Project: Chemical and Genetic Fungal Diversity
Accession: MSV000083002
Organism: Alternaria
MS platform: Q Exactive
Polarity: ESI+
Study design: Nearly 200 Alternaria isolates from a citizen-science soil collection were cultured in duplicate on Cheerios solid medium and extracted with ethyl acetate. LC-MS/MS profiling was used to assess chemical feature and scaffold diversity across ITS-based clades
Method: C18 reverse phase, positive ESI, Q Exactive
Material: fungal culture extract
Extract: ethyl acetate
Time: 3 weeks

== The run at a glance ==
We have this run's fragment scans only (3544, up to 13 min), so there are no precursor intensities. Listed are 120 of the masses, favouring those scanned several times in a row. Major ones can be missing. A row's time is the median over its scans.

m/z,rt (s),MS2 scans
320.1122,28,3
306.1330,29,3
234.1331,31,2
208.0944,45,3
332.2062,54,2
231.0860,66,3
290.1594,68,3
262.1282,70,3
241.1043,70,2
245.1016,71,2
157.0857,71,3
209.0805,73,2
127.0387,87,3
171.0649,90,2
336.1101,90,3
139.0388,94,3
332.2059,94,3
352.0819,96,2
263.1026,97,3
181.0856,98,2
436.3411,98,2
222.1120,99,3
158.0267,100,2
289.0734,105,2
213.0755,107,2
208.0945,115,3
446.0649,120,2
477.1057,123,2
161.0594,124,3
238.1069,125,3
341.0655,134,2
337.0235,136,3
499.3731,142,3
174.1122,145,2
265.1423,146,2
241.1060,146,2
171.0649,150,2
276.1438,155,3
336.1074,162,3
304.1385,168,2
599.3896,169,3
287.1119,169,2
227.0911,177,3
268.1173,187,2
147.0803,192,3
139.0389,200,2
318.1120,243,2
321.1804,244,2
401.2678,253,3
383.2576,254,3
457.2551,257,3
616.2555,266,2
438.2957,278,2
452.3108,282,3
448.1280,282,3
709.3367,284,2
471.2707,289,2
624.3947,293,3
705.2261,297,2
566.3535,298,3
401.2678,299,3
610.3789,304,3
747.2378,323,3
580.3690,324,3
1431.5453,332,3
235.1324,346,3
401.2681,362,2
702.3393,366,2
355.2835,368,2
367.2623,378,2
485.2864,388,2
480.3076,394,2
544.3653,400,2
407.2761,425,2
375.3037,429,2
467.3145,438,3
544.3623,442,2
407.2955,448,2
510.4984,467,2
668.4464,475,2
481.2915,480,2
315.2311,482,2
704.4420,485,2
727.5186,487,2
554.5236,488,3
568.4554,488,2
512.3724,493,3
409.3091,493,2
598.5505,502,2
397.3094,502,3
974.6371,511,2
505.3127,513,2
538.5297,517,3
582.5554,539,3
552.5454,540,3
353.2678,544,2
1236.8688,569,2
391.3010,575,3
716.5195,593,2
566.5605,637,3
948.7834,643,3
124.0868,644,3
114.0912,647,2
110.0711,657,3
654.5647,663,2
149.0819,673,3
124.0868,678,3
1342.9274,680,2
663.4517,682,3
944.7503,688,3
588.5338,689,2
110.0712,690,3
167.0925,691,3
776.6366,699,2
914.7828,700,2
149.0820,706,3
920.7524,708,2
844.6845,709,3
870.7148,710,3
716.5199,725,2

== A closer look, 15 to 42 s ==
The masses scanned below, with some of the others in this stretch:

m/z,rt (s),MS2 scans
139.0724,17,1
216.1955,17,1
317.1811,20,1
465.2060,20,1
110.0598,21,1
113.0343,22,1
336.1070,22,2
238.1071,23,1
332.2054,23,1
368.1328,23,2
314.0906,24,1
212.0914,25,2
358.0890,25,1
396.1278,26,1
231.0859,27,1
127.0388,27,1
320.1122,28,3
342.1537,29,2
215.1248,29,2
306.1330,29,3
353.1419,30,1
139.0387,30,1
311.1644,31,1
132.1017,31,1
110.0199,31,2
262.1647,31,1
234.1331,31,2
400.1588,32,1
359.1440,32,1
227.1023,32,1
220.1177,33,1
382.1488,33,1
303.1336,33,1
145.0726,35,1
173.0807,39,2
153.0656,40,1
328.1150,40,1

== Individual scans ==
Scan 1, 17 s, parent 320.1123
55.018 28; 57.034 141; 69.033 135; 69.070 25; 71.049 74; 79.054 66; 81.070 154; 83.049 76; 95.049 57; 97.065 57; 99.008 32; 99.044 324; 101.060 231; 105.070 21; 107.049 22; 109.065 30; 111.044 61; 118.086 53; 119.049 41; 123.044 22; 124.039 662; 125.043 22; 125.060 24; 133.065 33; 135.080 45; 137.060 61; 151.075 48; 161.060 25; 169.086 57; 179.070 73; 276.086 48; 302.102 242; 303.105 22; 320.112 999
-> The ion is C16H18NO6+. (p = 0.98).
Peak assignments: 55.018 = C3H3O+; 57.034 = C3H5O+; 69.033 = C4H5O+; 71.049 = C4H7O+; 79.054 = C6H7+; 81.070 = C6H9+; 83.049 = C5H7O+; 95.049 = C6H7O+; 97.065 = C6H9O+; 99.008 = C4H3O3+; 99.044 = C5H7O2+; 101.060 = C5H9O2+; 109.065 = C7H9O+; 111.044 = C6H7O2+; 118.086 = C5H12NO2+; 119.049 = C8H7O+; 124.039 = C6H6NO2+; 133.065 = C9H9O+; 135.080 = C9H11O+; 137.060 = C8H9O2+; 151.075 = C9H11O2+; 169.086 = C9H13O3+; 179.070 = C10H11O3+; 276.086 = C14H14NO5+ (loss of C2H4O); 302.102 = C16H16NO5+ (loss of H2O); 320.112 = C16H18NO6+ precursor

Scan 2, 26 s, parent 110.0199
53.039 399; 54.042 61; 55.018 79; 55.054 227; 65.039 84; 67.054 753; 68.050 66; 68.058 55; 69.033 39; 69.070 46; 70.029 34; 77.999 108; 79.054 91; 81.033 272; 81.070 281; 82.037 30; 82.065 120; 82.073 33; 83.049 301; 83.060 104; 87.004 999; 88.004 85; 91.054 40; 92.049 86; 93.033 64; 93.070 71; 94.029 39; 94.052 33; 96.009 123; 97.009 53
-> Small ions: 65.039 C5H5+, 55.018 C3H3O+.

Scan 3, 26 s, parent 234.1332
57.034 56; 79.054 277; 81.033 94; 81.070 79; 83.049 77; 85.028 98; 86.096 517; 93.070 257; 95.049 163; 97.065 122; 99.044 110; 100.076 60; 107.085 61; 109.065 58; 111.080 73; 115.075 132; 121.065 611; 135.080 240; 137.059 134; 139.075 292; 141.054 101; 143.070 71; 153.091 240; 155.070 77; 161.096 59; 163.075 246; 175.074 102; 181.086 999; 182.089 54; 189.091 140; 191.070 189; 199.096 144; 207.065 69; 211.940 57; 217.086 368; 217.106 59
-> The ion is C10H20NO5+. (p = 0.99).
Peak assignments: 57.034 = C3H5O+; 79.054 = C6H7+; 81.033 = C5H5O+; 81.070 = C6H9+; 83.049 = C5H7O+; 85.028 = C4H5O2+; 93.070 = C7H9+; 95.049 = C6H7O+; 97.065 = C6H9O+; 99.044 = C5H7O2+; 107.085 = C8H11+; 109.065 = C7H9O+; 111.080 = C7H11O+; 115.075 = C6H11O2+; 121.065 = C8H9O+; 135.080 = C9H11O+; 137.059 = C8H9O2+; 139.075 = C8H11O2+; 141.054 = C7H9O3+; 143.070 = C7H11O3+ (loss of C3H9NO2); 153.091 = C9H13O2+; 155.070 = C8H11O3+; 163.075 = C10H11O2+; 181.086 = C10H13O3+ (loss of 2 H2O + NH3); 199.096 = C10H15O4+ (loss of H2O + NH3); 217.106 = C10H17O5+ (loss of NH3)

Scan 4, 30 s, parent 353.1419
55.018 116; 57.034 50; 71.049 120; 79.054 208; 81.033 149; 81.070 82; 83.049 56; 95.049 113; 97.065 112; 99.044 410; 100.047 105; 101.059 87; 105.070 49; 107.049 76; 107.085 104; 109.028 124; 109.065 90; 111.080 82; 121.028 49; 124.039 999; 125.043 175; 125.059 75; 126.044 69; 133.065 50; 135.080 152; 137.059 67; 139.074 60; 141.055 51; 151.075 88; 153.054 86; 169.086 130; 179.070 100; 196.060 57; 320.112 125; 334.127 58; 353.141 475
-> Small ions: 153.054 C8H9O3+, 141.055 C7H9O3+, 135.080 C9H11O+, 125.059 C7H9O2+, 124.039 C6H6NO2+, 111.080 C7H11O+, 109.065 C7H9O+, 109.028 C6H5O2+, 107.085 C8H11+, 107.049 C7H7O+, 101.059 C5H9O2+, 99.044 C5H7O2+, 97.065 C6H9O+, 95.049 C6H7O+, 83.049 C5H7O+, 81.070 C6H9+, 81.033 C5H5O+, 79.054 C6H7+, 71.049 C4H7O+, 55.018 C3H3O+.

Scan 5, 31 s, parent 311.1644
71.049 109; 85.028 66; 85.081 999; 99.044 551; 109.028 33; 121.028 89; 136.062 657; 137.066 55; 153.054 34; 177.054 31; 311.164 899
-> Small ions: 136.062 C5H6N5+, 99.044 C5H7O2+, 85.028 C4H5O2+, 71.049 C4H7O+.

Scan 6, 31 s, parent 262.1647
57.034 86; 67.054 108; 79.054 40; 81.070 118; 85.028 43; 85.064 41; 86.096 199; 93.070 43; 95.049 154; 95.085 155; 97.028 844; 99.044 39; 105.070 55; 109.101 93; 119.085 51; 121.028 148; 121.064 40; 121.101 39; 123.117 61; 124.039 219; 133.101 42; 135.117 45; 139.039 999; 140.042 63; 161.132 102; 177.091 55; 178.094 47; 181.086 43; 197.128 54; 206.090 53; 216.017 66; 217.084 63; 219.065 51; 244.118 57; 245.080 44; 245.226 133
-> Best ion formula, uncertain: C12H24NO5+. This ion alone may not settle the call. (p = 0.90).
Peak assignments: 57.034 = C3H5O+; 67.054 = C5H7+; 81.070 = C6H9+; 85.028 = C4H5O2+; 85.064 = C5H9O+; 86.096 = C5H12N+; 93.070 = C7H9+; 95.049 = C6H7O+; 95.085 = C7H11+; 97.028 = C5H5O2+; 105.070 = C8H9+; 109.101 = C8H13+; 119.085 = C9H11+; 121.028 = C7H5O2+; 123.117 = C9H15+; 124.039 = C6H6NO2+; 133.101 = C10H13+; 135.117 = C10H15+; 139.039 = C7H7O3+; 177.091 = C11H13O2+; 181.086 = C10H13O3+

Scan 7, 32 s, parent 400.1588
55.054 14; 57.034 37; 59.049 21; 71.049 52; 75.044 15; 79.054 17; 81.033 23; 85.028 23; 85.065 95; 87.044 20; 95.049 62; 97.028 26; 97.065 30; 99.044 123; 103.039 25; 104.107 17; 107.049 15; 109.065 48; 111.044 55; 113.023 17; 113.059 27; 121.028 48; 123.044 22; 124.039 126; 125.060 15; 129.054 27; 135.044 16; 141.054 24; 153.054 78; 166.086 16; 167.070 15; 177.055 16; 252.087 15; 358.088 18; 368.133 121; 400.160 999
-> Best ion formula, uncertain: C18H26NO9+. (p = 0.81).
Peak assignments: 55.054 = C4H7+; 57.034 = C3H5O+; 59.049 = C3H7O+; 71.049 = C4H7O+; 75.044 = C3H7O2+; 79.054 = C6H7+; 81.033 = C5H5O+; 85.028 = C4H5O2+; 85.065 = C5H9O+; 87.044 = C4H7O2+; 95.049 = C6H7O+; 97.028 = C5H5O2+; 97.065 = C6H9O+; 99.044 = C5H7O2+; 103.039 = C4H7O3+; 104.107 = C5H14NO+; 107.049 = C7H7O+; 109.065 = C7H9O+; 111.044 = C6H7O2+; 113.023 = C5H5O3+; 113.059 = C6H9O2+; 121.028 = C7H5O2+; 123.044 = C7H7O2+; 124.039 = C6H6NO2+; 125.060 = C7H9O2+; 129.054 = C6H9O3+; 135.044 = C8H7O2+; 141.054 = C7H9O3+; 153.054 = C8H9O3+; 166.086 = C9H12NO2+; 167.070 = C9H11O3+; 177.055 = C10H9O3+; 252.087 = C12H14NO5+; 368.133 = C17H22NO8+ (loss of CH4O); 400.160 = C18H26NO9+ precursor

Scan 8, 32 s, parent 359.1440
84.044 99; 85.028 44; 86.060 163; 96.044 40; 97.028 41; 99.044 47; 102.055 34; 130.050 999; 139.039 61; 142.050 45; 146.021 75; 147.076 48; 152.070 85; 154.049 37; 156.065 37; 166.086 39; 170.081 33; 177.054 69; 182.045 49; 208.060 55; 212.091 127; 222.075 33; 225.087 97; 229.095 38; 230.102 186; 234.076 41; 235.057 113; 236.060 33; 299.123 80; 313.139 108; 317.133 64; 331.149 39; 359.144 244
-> Best ion formula, uncertain: C15H23N2O8+. (p = 0.78). Class: Carboxylic acids and derivatives.
Peak assignments: 84.044 = C4H6NO+; 85.028 = C4H5O2+; 86.060 = C4H8NO+; 97.028 = C5H5O2+; 99.044 = C5H7O2+; 130.050 = C5H8NO3+; 139.039 = C7H7O3+; 142.050 = C6H8NO3+; 147.076 = C5H11N2O3+; 152.070 = C8H10NO2+; 177.054 = C10H9O3+; 182.045 = C8H8NO4+; 208.060 = C10H10NO4+; 212.091 = C10H14NO4+; 225.087 = C10H13N2O4+; 230.102 = C10H16NO5+; 234.076 = C12H12NO4+; 299.123 = C13H19N2O6+ (loss of C2H4O2); 313.139 = C14H21N2O6+ (loss of CH2O2); 317.133 = C13H21N2O7+ (loss of C2H2O); 359.144 = C15H23N2O8+ precursor

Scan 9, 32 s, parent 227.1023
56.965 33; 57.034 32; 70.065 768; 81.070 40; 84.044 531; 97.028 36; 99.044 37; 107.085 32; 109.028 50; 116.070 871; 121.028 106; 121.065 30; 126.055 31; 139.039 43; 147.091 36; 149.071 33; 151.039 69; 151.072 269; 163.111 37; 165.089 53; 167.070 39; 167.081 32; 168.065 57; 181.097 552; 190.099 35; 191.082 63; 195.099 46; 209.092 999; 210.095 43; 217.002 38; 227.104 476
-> Likely formula C10H14N2O4 ([M+H]+, ion C10H15N2O4+). (p = 0.90). Class: Carboxylic acids and derivatives.
Peak assignments: 70.065 = C4H8N+; 81.070 = C6H9+; 84.044 = C4H6NO+; 109.028 = C6H5O2+; 116.070 = C5H10NO2+; 121.028 = C7H5O2+; 139.039 = C7H7O3+ (loss of C3H8N2O); 151.039 = C8H7O3+ (loss of C2H8N2O); 168.065 = C8H10NO3+ (loss of C2H5NO); 181.097 = C9H13N2O2+ (loss of CH2O2); 191.082 = C10H11N2O2+ (loss of 2 H2O); 209.092 = C10H13N2O3+ (loss of H2O); 227.104 = C10H15N2O4+ precursor
Candidates for C10H14N2O4 [M+H]+, with the chance of each: PyroGlu-Pro, O=C1CCC(C(=O)N2CCCC2C(=O)O)N1 0.10; Cyclo(Pro-Glu), O=C(O)CCC1NC(=O)C2CCCN2C1=O 0.04; none of these 0.86

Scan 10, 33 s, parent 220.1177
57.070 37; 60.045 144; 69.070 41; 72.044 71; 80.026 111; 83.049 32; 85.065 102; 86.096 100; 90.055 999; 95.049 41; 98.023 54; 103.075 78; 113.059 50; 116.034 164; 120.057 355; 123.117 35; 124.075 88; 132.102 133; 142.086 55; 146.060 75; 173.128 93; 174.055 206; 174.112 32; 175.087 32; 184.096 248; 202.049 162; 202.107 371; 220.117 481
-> C9H17NO5, [M+H]+: pantothenic acid or an isomer (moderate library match). CC(C)(CO)C(O)C(=O)NCCC(=O)O.
Peak assignments: 57.070 = C4H9+; 69.070 = C5H9+; 72.044 = C3H6NO+; 83.049 = C5H7O+; 85.065 = C5H9O+; 86.096 = C5H12N+; 90.055 = C3H8NO2+; 95.049 = C6H7O+; 98.023 = C4H4NO2+; 103.075 = C5H11O2+; 113.059 = C6H9O2+; 116.034 = C4H6NO3+; 124.075 = C7H10NO+; 142.086 = C7H12NO2+ (loss of C2H6O3); 174.112 = C8H16NO3+ (loss of CH2O2); 184.096 = C9H14NO3+ (loss of 2 H2O); 202.107 = C9H16NO4+ (loss of H2O); 220.117 = C9H18NO5+ precursor

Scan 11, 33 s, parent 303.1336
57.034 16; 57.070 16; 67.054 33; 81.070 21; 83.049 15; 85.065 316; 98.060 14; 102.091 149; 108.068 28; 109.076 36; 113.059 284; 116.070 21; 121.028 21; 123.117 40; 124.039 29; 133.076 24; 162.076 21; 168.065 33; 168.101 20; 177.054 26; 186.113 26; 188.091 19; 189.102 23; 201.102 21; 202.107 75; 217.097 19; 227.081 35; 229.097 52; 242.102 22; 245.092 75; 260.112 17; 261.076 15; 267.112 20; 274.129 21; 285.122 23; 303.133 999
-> Best ion formula, uncertain: C16H19N2O4+. (p = 0.80).
Peak assignments: 57.034 = C3H5O+; 57.070 = C4H9+; 67.054 = C5H7+; 81.070 = C6H9+; 83.049 = C5H7O+; 85.065 = C5H9O+; 98.060 = C5H8NO+; 102.091 = C5H12NO+; 109.076 = C6H9N2+; 113.059 = C6H9O2+; 116.070 = C5H10NO2+; 121.028 = C7H5O2+; 123.117 = C9H15+; 124.039 = C6H6NO2+; 133.076 = C8H9N2+; 162.076 = C6H12NO4+; 168.065 = C8H10NO3+; 168.101 = C9H14NO2+; 177.054 = C10H9O3+; 188.091 = C8H14NO4+; 189.102 = C11H13N2O+; 201.102 = C12H13N2O+; 217.097 = C12H13N2O2+ (loss of C4H6O2); 227.081 = C13H11N2O2+ (loss of C3H8O2); 229.097 = C13H13N2O2+ (loss of C3H6O2); 245.092 = C13H13N2O3+ (loss of C3H6O); 267.112 = C16H15N2O2+ (loss of 2 H2O); 285.122 = C16H17N2O3+ (loss of H2O); 303.133 = C16H19N2O4+ precursor

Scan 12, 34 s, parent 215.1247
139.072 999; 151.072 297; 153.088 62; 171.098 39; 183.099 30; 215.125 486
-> Tentatively 2-N,4-N-bis(methoxymethyl)-1,3,5-triazine-2,4,6-triamine, COCNc1nc(N)nc(NCOC)n1 or a related isomer (C7H14N6O2, [M+H]+). (p = 0.51)

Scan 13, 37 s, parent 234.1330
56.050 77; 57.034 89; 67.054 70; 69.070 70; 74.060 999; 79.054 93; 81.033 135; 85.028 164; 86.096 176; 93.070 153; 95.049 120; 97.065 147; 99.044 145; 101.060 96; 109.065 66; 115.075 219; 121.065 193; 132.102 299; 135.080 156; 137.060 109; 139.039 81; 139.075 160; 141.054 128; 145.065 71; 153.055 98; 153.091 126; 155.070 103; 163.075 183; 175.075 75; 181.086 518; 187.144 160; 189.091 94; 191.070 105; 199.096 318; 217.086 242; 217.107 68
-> The ion is C10H20NO5+. (p = 1.00).
Peak assignments: 57.034 = C3H5O+; 67.054 = C5H7+; 69.070 = C5H9+; 79.054 = C6H7+; 81.033 = C5H5O+; 85.028 = C4H5O2+; 93.070 = C7H9+; 95.049 = C6H7O+; 97.065 = C6H9O+; 99.044 = C5H7O2+; 101.060 = C5H9O2+; 109.065 = C7H9O+; 115.075 = C6H11O2+; 121.065 = C8H9O+; 135.080 = C9H11O+; 137.060 = C8H9O2+; 139.039 = C7H7O3+; 139.075 = C8H11O2+; 141.054 = C7H9O3+; 145.065 = C10H9O+; 153.055 = C8H9O3+; 153.091 = C9H13O2+; 155.070 = C8H11O3+; 163.075 = C10H11O2+; 181.086 = C10H13O3+ (loss of 2 H2O + NH3); 199.096 = C10H15O4+ (loss of H2O + NH3); 217.107 = C10H17O5+ (loss of NH3)

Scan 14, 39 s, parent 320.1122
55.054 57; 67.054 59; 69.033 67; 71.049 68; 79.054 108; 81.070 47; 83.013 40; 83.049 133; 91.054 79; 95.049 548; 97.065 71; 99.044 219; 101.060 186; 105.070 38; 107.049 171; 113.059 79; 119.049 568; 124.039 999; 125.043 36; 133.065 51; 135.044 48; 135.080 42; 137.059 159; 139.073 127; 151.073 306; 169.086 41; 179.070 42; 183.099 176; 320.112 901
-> The ion is C16H18NO6+. (p = 0.98).
Peak assignments: 55.054 = C4H7+; 67.054 = C5H7+; 69.033 = C4H5O+; 71.049 = C4H7O+; 79.054 = C6H7+; 81.070 = C6H9+; 83.049 = C5H7O+; 91.054 = C7H7+; 95.049 = C6H7O+; 97.065 = C6H9O+; 99.044 = C5H7O2+; 101.060 = C5H9O2+; 107.049 = C7H7O+; 113.059 = C6H9O2+; 119.049 = C8H7O+; 124.039 = C6H6NO2+; 133.065 = C9H9O+; 135.044 = C8H7O2+; 135.080 = C9H11O+; 137.059 = C8H9O2+; 169.086 = C9H13O3+; 179.070 = C10H11O3+; 320.112 = C16H18NO6+ precursor

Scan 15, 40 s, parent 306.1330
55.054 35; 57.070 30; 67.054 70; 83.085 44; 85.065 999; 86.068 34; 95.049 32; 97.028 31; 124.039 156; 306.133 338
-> Best ion formula, uncertain: C16H20NO5+. This ion alone may not settle the call. (p = 0.82).
Peak assignments: 67.054 = C5H7+; 83.085 = C6H11+; 85.065 = C5H9O+; 124.039 = C6H6NO2+; 306.133 = C16H20NO5+ precursor

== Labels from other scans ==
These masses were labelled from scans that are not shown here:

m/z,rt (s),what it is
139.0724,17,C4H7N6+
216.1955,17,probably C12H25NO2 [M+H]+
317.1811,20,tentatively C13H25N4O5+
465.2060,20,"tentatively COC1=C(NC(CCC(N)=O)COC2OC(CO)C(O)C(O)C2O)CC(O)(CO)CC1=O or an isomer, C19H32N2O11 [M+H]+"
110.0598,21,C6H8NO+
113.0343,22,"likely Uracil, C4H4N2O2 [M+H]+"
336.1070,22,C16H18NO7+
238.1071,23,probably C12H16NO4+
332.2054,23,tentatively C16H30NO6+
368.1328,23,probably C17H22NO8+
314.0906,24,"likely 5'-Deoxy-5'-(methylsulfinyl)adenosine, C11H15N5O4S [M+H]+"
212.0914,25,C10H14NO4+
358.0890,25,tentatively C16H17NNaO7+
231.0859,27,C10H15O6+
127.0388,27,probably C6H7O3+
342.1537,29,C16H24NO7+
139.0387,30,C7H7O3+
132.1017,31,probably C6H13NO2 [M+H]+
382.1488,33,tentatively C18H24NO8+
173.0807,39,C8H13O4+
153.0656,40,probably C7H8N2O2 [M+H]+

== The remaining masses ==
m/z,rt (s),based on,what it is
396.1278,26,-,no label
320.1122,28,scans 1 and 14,C16H18NO6+
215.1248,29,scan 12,"tentatively 2-N,4-N-bis(methoxymethyl)-1,3,5-triazine-2,4,6-triamine or an isomer, C7H14N6O2 [M+H]+, usually a lab contaminant"
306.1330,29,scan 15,tentatively C16H20NO5+
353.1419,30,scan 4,no label
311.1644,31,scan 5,no label
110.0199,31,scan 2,no label
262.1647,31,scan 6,tentatively C12H24NO5+
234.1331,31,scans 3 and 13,C10H20NO5+
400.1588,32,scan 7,tentatively C18H26NO9+
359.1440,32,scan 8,tentatively C15H23N2O8+
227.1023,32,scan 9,probably C10H14N2O4 [M+H]+
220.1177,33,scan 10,"tentatively pantothenic acid or an isomer, C9H17NO5 [M+H]+"
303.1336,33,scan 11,tentatively C16H19N2O4+
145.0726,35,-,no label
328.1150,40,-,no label